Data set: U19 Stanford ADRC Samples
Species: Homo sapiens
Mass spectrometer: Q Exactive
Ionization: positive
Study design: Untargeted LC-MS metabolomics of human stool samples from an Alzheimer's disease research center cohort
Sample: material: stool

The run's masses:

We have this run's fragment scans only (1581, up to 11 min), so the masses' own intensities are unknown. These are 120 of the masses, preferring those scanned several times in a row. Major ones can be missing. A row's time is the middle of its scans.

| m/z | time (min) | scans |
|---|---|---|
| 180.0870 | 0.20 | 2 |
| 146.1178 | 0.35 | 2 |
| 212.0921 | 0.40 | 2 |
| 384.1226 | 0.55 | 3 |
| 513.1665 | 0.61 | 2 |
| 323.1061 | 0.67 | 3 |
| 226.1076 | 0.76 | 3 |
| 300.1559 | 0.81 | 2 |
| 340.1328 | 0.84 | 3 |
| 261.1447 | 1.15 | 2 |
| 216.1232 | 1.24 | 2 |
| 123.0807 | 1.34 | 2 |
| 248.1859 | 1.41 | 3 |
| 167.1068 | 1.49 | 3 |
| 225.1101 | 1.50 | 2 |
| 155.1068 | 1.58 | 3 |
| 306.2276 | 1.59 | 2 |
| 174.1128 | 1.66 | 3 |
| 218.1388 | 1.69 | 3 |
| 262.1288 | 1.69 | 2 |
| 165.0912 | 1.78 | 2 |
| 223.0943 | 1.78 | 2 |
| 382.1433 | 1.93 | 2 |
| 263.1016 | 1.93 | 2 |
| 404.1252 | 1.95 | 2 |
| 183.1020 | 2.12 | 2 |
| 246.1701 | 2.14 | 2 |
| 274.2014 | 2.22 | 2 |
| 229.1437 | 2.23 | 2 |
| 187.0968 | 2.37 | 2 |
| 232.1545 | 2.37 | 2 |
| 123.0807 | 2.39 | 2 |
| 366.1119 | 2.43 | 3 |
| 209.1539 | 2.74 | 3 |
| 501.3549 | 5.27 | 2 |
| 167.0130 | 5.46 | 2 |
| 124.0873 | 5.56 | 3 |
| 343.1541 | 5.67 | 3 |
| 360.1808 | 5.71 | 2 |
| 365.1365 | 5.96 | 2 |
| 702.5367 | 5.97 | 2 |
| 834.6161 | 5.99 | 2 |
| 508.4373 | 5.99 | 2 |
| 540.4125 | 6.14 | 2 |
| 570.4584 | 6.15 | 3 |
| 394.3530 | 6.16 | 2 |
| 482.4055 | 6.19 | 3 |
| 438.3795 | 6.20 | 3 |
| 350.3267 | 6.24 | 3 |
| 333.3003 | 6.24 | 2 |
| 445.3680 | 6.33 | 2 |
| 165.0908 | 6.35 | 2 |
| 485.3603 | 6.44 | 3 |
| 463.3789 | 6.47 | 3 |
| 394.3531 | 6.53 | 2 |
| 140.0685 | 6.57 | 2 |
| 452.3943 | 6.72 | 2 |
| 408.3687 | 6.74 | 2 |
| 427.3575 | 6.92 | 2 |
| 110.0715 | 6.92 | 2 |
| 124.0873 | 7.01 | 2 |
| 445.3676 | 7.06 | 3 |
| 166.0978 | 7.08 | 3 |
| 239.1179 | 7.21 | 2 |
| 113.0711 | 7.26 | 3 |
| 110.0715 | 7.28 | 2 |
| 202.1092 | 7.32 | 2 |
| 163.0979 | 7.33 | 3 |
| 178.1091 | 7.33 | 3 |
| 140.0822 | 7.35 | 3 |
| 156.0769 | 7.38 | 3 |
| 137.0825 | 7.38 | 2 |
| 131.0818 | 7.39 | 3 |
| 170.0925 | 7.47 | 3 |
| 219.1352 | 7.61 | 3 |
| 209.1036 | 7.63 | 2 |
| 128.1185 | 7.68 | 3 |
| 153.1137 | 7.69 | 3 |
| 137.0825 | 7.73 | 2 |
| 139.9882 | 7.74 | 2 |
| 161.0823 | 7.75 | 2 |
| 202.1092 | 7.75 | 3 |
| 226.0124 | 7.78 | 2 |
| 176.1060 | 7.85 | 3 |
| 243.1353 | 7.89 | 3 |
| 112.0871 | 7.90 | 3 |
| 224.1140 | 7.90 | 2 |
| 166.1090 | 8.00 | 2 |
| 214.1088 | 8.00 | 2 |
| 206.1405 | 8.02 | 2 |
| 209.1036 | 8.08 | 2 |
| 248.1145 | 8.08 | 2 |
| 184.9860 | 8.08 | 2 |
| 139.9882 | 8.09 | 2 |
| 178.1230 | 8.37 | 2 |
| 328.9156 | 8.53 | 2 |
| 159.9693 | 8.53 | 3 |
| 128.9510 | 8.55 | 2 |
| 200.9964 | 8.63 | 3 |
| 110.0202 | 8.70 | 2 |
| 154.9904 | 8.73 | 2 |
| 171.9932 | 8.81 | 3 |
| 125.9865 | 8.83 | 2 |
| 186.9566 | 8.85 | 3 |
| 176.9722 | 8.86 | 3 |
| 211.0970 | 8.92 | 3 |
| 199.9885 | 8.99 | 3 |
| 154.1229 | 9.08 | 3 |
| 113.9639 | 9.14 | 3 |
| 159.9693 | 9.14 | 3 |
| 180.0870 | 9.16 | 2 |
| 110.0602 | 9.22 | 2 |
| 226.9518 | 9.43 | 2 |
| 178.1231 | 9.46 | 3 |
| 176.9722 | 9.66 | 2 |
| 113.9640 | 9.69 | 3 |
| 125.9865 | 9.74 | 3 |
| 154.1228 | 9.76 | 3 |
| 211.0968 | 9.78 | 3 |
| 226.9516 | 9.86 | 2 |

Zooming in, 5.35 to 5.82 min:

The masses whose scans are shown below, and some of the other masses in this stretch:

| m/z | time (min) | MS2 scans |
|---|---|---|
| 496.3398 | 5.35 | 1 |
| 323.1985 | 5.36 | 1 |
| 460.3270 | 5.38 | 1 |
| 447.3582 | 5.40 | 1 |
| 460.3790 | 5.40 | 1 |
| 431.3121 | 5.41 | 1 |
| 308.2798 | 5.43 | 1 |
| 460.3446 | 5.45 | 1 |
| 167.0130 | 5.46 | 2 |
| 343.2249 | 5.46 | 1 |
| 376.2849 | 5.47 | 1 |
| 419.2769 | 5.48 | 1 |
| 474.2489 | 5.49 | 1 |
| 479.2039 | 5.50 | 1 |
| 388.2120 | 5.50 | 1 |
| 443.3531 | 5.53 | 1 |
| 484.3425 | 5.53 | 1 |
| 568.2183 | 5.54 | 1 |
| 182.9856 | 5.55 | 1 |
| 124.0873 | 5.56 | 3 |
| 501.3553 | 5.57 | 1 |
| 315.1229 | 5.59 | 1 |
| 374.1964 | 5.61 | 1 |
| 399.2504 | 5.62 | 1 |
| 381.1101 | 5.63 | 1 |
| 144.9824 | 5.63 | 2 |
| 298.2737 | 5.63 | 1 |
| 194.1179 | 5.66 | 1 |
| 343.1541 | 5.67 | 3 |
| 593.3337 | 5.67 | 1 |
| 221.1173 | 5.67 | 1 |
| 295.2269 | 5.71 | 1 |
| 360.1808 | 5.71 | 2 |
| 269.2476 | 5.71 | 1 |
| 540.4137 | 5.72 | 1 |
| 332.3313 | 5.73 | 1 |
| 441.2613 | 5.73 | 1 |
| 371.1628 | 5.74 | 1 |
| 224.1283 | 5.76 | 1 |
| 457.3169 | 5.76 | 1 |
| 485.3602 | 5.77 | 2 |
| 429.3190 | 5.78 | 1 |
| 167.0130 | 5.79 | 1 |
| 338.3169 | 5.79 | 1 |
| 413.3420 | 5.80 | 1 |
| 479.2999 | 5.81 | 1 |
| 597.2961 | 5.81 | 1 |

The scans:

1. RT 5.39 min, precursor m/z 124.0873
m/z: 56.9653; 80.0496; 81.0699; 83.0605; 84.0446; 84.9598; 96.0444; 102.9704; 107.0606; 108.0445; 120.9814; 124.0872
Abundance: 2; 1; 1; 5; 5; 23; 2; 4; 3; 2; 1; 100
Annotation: Ion formula probably C6H10N3+. May be an in-source fragment.

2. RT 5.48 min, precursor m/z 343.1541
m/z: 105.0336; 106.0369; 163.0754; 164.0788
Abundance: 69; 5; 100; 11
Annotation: [M+H]+ of C20H22O5; best candidate, uncertain: Di(propylene glycol) dibenzoate, CC(COCC(C)OC(=O)c1ccccc1)OC(=O)c1ccccc1. Likely class: Benzene and substituted derivatives.
Peaks:
- 163.0754 C10H11O2+
- 105.0336 C7H5O+
Structure candidates for C20H22O5 [M+H]+, most likely first:
- Di(propylene glycol) dibenzoate, CC(COCC(C)OC(=O)c1ccccc1)OC(=O)c1ccccc1 (61%)
- 2-(2-benzoyloxypropoxy)propyl benzoate, CC(COC(=O)c1ccccc1)OCC(C)OC(=O)c1ccccc1 (11%)
- 3-(3-benzoyloxypropoxy)propyl benzoate, O=C(OCCCOCCCOC(=O)c1ccccc1)c1ccccc1 (10%)
- 2-(1-benzoyloxypropan-2-yloxy)propyl benzoate, CC(COC(=O)c1ccccc1)OC(C)COC(=O)c1ccccc1 (9%)
- something else (9%)

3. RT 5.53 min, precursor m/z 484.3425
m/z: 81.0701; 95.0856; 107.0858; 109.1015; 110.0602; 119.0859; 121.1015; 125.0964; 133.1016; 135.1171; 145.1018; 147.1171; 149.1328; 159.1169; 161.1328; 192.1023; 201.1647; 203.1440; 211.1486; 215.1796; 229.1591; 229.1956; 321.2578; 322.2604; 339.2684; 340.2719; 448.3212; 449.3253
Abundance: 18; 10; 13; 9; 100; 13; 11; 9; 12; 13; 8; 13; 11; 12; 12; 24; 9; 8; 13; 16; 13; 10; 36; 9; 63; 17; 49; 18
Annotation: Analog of Phe-DCA (CC(CCC(=O)NC(Cc1ccccc1)C(=O)O)C1CCC2C3CCC4CC(O)CCC4(C)C3CC(O)C12C); mass difference -56.0262, -C3H4O. Formula C30H45NO4, [M+H]+. The scaffold is a hypothesis.
Peaks:
- 448.3212 C30H42NO2+ (loss of 2 H2O)
- 339.2684 C24H35O+
- 321.2578 C24H33+
- 229.1956 C17H25+
- 229.1591 C16H21O+
- 215.1796 C16H23+
- 211.1486 C16H19+
- 203.1440 C14H19O+
- 201.1647 C15H21+
- 192.1023 C11H14NO2+
- 161.1328 C12H17+
- 159.1169 C12H15+
- 149.1328 C11H17+
- 147.1171 C11H15+
- 145.1018 C11H13+
- 135.1171 C10H15+
- 133.1016 C10H13+
- 121.1015 C9H13+
- 119.0859 C9H11+
- 110.0602 C6H8NO+
- 109.1015 C8H13+
- 107.0858 C8H11+
- 95.0856 C7H11+
- 81.0701 C6H9+

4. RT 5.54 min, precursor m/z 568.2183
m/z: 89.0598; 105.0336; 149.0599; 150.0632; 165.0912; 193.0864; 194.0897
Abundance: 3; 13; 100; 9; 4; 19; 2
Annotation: Ion C30H34NO10+, likely [M+NH4]+ of C30H30O10; structure open.
Peaks:
- 193.0864 C11H13O3+
- 165.0912 C10H13O2+
- 149.0599 C9H9O2+
- 105.0336 C7H5O+
Structure candidates for C30H30O10 [M+NH4]+, most likely first:
- O=C(OCCOCCOC(=O)c1ccccc1C(=O)OCCOCCOC(=O)c1ccccc1)c1ccccc1 (in silico) (19%)
- something else (81%)

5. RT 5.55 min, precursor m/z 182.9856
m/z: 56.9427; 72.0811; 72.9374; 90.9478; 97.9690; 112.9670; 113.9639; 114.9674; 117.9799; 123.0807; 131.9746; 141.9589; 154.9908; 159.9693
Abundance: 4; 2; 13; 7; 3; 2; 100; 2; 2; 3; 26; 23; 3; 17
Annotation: Likely inorganic or metal-containing ion.

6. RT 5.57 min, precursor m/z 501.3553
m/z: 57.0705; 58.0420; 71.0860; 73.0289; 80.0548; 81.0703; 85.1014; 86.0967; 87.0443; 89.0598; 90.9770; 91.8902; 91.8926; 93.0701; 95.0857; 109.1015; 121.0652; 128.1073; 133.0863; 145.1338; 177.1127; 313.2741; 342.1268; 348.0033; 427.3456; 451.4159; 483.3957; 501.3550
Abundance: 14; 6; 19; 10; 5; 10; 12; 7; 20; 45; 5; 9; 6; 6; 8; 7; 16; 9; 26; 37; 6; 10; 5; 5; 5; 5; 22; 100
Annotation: Low-mass fragments fit 145.1338 C7H17N2O+, 133.0863 C6H13O3+, 128.1073 C7H14NO+, 121.0652 C8H9O+, 109.1015 C8H13+, 95.0857 C7H11+, 93.0701 C7H9+, 89.0598 C4H9O2+, 87.0443 C4H7O2+, 86.0967 C5H12N+, 85.1014 C6H13+, 81.0703 C6H9+, 73.0289 C3H5O2+, 71.0860 C5H11+, 57.0705 C4H9+.

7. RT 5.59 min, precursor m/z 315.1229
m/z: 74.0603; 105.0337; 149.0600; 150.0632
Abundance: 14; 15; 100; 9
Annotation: Likely Diethylene glycol dibenzoate, O=C(OCCOCCOC(=O)c1ccccc1)c1ccccc1 (C18H18O5, [M+H]+).
Peaks:
- 149.0600 C9H9O2+ (*CCOC(=O)c1ccccc1)
- 105.0337 C7H5O+ benzoyl
Structure candidates for C18H18O5 [M+H]+, most likely first:
- Diethylene glycol dibenzoate, O=C(OCCOCCOC(=O)c1ccccc1)c1ccccc1 (84%)
- something else (16%)

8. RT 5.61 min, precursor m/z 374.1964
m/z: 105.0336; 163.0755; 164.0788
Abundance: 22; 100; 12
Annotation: Ion C21H28NO5+, likely [M+NH4]+ of C21H24O5; structure open. Likely class: Benzene and substituted derivatives.
Peaks:
- 163.0755 C10H11O2+
- 105.0336 C7H5O+
Structure candidates for C21H24O5 [M+NH4]+, most likely first:
- CC(COC(C)C(C)OC(=O)c1ccccc1)OC(=O)c1ccccc1 (in silico) (16%)
- something else (84%)

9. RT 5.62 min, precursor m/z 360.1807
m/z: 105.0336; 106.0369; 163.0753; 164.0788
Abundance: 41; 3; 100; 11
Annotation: Appears at about the same time as scan 2, and the two masses fit one molecule, C20H22O5, as [M+H]+ there and [M+NH4]+ here. [M+NH4]+ of C20H22O5; best candidate, uncertain: Di(propylene glycol) dibenzoate, CC(COCC(C)OC(=O)c1ccccc1)OC(=O)c1ccccc1. Likely class: Benzene and substituted derivatives.
Peaks:
- 163.0753 C10H11O2+
- 105.0336 C7H5O+
Structure candidates for C20H22O5 [M+NH4]+, most likely first:
- Di(propylene glycol) dibenzoate, CC(COCC(C)OC(=O)c1ccccc1)OC(=O)c1ccccc1 (63%)
- 2-(2-benzoyloxypropoxy)propyl benzoate, CC(COC(=O)c1ccccc1)OCC(C)OC(=O)c1ccccc1 (14%)
- 2-(1-benzoyloxypropan-2-yloxy)propyl benzoate, CC(COC(=O)c1ccccc1)OC(C)COC(=O)c1ccccc1 (6%)
- 3-(3-benzoyloxypropoxy)propyl benzoate, O=C(OCCCOCCCOC(=O)c1ccccc1)c1ccccc1 (4%)
- something else (13%)

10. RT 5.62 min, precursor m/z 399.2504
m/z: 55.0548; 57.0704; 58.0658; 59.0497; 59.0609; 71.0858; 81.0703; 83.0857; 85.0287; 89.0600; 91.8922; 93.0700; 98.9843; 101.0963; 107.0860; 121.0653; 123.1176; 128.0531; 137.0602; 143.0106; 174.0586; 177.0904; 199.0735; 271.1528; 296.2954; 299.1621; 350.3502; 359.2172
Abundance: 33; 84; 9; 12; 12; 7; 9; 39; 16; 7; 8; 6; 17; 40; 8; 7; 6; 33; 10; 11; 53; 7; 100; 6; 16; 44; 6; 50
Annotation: Likely Tri(butoxyethyl)phosphate, CCCCOCCOP(=O)(OCCOCCCC)OCCOCCCC (C18H39O7P, [M+H]+). Likely class: Organic phosphoric acids and derivatives.
Peaks:
- 299.1621 C12H28O6P+ (*OP(=O)(OCCOCCCC)OCCOCCCC)
- 199.0735 C6H16O5P+
- 177.0904 C11H13O2+
- 143.0106 C2H8O5P+
- 137.0602 C8H9O2+
- 123.1176 C9H15+
- 121.0653 C8H9O+
- 107.0860 C8H11+
- 101.0963 C6H13O+ (*CCOCCCC)
- 98.9843 H4O4P+
- 93.0700 C7H9+
- 89.0600 C4H9O2+
- 85.0287 C4H5O2+
- 83.0857 C6H11+
- 81.0703 C6H9+
- 71.0858 C5H11+
- 59.0497 C3H7O+
- 57.0704 C4H9+ (*CCCC)
- 55.0548 C4H7+
Structure candidates for C18H39O7P [M+H]+, most likely first:
- Tri(butoxyethyl)phosphate, CCCCOCCOP(=O)(OCCOCCCC)OCCOCCCC (79%)
- tris[2-(2-methylpropoxy)ethyl] phosphate, CC(C)COCCOP(=O)(OCCOCC(C)C)OCCOCC(C)C (4%)
- something else (17%)

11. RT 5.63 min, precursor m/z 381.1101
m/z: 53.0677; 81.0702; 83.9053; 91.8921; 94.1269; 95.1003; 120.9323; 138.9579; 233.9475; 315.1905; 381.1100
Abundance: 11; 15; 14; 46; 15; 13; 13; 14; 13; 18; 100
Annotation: Appears at about the same time as scan 2, and together they fit one molecule, C20H22O5, as [M+H]+ there and [M+K]+ here. So this ion is probably C20H22KO5+.

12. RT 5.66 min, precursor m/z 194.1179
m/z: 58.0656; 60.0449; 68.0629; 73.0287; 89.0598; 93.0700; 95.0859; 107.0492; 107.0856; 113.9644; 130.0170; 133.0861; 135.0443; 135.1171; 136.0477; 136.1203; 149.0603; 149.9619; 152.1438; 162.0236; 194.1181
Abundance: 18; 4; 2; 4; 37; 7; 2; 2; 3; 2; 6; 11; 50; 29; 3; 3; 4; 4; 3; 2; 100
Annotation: Ion formula probably C11H16NO2+.
Peaks:
- 194.1181 precursor
- 149.0603 C9H9O2+ (loss of C2H7N)
- 135.1171 C10H15+ (loss of CHNO2)
- 135.0443 C8H7O2+ (loss of C3H9N)
- 107.0856 C8H11+ (loss of C3H5NO2)
- 107.0492 C7H7O+ (loss of C4H9NO)
- 95.0859 C7H11+ (loss of C4H5NO2)
- 93.0700 C7H9+
- 73.0287 C3H5O2+
- 60.0449 C2H6NO+
- 58.0656 C3H8N+

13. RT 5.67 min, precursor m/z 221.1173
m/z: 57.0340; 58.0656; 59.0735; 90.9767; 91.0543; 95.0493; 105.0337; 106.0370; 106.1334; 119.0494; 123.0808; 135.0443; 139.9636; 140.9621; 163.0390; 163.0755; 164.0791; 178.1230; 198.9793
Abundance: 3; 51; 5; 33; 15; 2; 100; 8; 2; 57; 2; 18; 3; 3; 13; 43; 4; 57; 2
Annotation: Ion C13H17O3+, likely [M+H]+ of C13H16O3; structure open.
Peaks:
- 163.0755 C10H11O2+ (loss of C3H6O)
- 163.0390 C9H7O3+ (loss of C4H10)
- 135.0443 C8H7O2+ (loss of C5H10O)
- 119.0494 C8H7O+
- 105.0337 C7H5O+
- 91.0543 C7H7+

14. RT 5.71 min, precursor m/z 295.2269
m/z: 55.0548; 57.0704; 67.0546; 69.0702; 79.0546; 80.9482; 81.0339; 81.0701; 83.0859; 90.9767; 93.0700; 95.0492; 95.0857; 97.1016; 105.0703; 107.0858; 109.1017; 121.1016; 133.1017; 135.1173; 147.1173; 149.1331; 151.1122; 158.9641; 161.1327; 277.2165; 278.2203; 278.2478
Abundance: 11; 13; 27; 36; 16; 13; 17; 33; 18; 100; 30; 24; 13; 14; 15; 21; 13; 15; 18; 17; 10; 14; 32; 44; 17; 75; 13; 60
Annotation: Ion C18H31O3+, likely [M+H]+ of C18H30O3; structure open.
Peaks:
- 277.2165 C18H29O2+ (loss of H2O)
- 161.1327 C12H17+
- 151.1122 C10H15O+
- 149.1331 C11H17+
- 147.1173 C11H15+
- 135.1173 C10H15+
- 133.1017 C10H13+
- 121.1016 C9H13+
- 109.1017 C8H13+
- 107.0858 C8H11+
- 105.0703 C8H9+
- 97.1016 C7H13+
- 95.0857 C7H11+
- 95.0492 C6H7O+
- 93.0700 C7H9+
- 83.0859 C6H11+
- 81.0701 C6H9+
- 81.0339 C5H5O+
- 79.0546 C6H7+
- 69.0702 C5H9+
- 67.0546 C5H7+
- 57.0704 C4H9+
- 55.0548 C4H7+

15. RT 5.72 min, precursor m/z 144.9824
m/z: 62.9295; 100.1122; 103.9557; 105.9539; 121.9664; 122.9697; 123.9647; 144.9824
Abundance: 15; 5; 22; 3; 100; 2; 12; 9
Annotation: Likely inorganic or metal-containing ion.

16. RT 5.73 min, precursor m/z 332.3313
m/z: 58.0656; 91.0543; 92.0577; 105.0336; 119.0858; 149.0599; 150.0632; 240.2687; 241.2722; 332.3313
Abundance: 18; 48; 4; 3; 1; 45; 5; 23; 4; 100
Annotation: Ion formula C23H42N+; adduct and structure open. Likely class: Benzene and substituted derivatives.
Peaks:
- 332.3313 precursor
- 240.2687 C16H34N+ (loss of C7H8)
- 91.0543 C7H7+
- 58.0656 C3H8N+

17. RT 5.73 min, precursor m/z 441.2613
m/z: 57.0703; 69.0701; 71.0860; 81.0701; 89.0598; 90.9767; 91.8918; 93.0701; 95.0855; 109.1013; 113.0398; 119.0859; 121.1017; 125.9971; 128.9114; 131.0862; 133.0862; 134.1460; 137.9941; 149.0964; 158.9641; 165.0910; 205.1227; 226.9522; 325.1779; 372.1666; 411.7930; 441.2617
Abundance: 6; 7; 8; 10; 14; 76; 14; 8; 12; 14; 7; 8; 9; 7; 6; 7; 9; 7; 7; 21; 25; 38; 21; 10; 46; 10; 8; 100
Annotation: Ion formula probably C25H38NaO5+.
Peaks:
- 441.2617 precursor
- 325.1779 C19H26NaO3+
- 205.1227 C13H17O2+
- 165.0910 C10H13O2+
- 149.0964 C10H13O+
- 131.0862 C10H11+
- 121.1017 C9H13+
- 119.0859 C9H11+
- 109.1013 C8H13+
- 95.0855 C7H11+
- 93.0701 C7H9+
- 81.0701 C6H9+
- 71.0860 C5H11+
- 69.0701 C5H9+
- 57.0703 C4H9+
Structure candidates for C25H38O5 [M+Na]+, most likely first:
- Simvastatin, CCC(C)(C)C(=O)OC1CC(C)C=C2C=CC(C)C(CCC3CC(O)CC(=O)O3)C21 (34%)
- CC(=CCCC(=CCC1OC(=O)C=C1CO)CO)CCC1=C(C)C(O)CCC1(C)C (4%)
- something else (62%)

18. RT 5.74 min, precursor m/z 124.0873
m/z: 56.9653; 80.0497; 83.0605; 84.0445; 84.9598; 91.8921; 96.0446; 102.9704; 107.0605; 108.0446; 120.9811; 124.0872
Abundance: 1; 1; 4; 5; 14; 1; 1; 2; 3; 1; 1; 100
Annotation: Ion formula probably C6H10N3+. The call may need more than this one scan.

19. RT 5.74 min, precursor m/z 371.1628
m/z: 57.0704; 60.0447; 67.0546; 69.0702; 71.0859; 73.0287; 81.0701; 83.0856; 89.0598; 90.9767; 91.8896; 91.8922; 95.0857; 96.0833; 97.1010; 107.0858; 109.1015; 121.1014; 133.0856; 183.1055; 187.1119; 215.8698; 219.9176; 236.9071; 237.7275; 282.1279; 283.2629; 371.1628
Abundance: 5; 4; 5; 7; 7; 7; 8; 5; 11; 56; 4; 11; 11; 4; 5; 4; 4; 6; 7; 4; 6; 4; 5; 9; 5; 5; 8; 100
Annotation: Likely metal adduct ion. A better scan would help confirm this.

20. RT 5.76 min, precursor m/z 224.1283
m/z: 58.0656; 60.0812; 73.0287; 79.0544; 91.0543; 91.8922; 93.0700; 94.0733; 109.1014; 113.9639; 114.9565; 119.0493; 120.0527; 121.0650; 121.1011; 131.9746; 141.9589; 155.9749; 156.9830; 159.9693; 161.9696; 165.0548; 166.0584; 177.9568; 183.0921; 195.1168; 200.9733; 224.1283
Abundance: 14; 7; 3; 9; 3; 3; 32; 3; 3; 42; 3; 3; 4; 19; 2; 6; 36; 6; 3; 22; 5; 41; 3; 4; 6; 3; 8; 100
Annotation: Ion formula C12H18NO3+; adduct and structure open.

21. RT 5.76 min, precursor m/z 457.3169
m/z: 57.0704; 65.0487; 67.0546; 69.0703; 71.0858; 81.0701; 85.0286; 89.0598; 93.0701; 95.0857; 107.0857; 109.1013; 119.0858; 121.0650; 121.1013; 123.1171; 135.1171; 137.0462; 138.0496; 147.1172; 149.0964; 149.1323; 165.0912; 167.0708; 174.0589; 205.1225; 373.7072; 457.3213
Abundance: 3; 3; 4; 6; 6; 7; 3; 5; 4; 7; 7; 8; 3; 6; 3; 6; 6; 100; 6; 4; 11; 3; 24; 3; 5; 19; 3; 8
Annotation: Low-mass fragments fit 149.0964 C10H13O+, 137.0462 C5H5N4O+, 135.1171 C10H15+, 123.1171 C9H15+, 121.0650 C8H9O+, 109.1013 C8H13+, 107.0857 C8H11+, 95.0857 C7H11+, 81.0701 C6H9+, 71.0858 C5H11+, 69.0703 C5H9+.

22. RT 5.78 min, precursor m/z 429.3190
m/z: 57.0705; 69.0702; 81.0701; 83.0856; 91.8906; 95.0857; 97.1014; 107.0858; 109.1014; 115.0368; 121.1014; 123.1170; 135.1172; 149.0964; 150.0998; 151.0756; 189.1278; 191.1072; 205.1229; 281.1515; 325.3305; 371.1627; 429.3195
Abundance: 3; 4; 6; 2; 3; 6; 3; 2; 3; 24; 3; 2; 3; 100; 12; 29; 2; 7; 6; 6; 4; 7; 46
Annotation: Ion C22H46NaO6+, likely [M+Na]+ of C22H46O6; structure open. A better scan would help confirm this.
Peaks:
- 429.3195 precursor
- 151.0756 C9H11O2+
- 149.0964 C10H13O+
- 115.0368 C3H8NaO3+
- 95.0857 C7H11+
- 81.0701 C6H9+
- 69.0702 C5H9+

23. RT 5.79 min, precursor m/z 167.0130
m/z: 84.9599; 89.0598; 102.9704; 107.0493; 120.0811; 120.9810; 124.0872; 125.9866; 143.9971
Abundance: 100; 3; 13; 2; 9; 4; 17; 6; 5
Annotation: Reads as calcium adduct ion (CaC5H7N2O2+).

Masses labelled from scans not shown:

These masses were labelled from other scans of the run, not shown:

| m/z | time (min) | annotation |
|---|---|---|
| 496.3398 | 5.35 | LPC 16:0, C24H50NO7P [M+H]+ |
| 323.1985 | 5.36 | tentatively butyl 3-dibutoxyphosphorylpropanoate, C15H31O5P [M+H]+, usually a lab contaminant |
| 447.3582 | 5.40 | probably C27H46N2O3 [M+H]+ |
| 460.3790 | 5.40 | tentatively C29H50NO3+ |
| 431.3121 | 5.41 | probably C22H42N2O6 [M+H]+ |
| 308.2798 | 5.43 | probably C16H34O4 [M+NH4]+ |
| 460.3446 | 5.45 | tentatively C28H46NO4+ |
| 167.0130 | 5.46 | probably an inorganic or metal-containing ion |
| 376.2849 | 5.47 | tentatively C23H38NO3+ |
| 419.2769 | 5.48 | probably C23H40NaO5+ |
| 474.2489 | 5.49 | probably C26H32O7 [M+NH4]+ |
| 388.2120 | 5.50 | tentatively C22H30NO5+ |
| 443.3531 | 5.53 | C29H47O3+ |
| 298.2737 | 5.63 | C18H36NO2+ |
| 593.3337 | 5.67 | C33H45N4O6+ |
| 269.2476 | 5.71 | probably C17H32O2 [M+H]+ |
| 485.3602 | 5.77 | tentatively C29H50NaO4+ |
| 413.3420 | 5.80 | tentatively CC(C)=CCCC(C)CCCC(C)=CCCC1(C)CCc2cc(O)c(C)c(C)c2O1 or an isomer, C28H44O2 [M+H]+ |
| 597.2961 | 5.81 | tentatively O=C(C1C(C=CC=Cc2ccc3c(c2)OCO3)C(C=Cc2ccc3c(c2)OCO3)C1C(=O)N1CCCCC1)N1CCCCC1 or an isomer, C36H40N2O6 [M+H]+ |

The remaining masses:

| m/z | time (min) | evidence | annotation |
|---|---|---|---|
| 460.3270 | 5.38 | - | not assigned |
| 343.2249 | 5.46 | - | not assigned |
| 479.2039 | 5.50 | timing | probably [M+Na]+ of the molecule that gives 474.2489 (C26H32O7) |
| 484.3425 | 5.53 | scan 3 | probably C30H45NO4 [M+H]+ |
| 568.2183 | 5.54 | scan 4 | probably C30H30O10 [M+NH4]+ |
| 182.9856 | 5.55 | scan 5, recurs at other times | probably an inorganic or metal-containing ion (perhaps background, or a peak's tail) |
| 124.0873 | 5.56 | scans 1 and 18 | tentatively C6H10N3+ |
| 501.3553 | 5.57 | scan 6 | not assigned |
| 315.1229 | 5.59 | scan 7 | likely Diethylene glycol dibenzoate, C18H18O5 [M+H]+, usually a lab contaminant |
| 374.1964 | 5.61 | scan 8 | probably C21H24O5 [M+NH4]+ |
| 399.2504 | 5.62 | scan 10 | likely Tri(butoxyethyl)phosphate, C18H39O7P [M+H]+, usually a lab contaminant |
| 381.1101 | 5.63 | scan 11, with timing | probably [M+K]+ of the molecule that gives 343.1541 (tentatively Di(propylene glycol) dibenzoate), usually a lab contaminant |
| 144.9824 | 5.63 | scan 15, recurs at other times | probably an inorganic or metal-containing ion (perhaps background, or a peak's tail) |
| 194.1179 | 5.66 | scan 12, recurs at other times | tentatively C11H16NO2+ (perhaps background, or a peak's tail) |
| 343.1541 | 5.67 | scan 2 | tentatively Di(propylene glycol) dibenzoate, C20H22O5 [M+H]+, usually a lab contaminant |
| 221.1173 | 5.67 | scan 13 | probably C13H16O3 [M+H]+ |
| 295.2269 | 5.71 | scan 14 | probably C18H30O3 [M+H]+ |
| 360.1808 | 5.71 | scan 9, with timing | probably [M+NH4]+ of the molecule that gives 343.1541 (tentatively Di(propylene glycol) dibenzoate), usually a lab contaminant |
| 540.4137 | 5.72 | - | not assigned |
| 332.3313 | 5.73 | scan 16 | C23H42N+ |
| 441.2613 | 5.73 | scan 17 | tentatively C25H38NaO5+ |
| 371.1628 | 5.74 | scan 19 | probably a metal adduct ion |
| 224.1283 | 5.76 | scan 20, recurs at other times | probably C12H18NO3+ (perhaps background, or a peak's tail) |
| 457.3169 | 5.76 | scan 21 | not assigned |
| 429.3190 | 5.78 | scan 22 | probably C22H46O6 [M+Na]+ |
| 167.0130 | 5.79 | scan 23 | probably a calcium adduct ion |
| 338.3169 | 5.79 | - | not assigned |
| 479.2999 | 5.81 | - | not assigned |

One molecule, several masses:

- At 5.49 min, 2 masses probably come from one molecule, C26H32O7: 474.2489 [M+NH4]+ and 479.2039 [M+Na]+.
- At 5.67 min, 3 masses probably come from one molecule, tentatively Di(propylene glycol) dibenzoate (C20H22O5), usually a lab contaminant: 343.1541 [M+H]+, 360.1808 [M+NH4]+ and 381.1101 [M+K]+.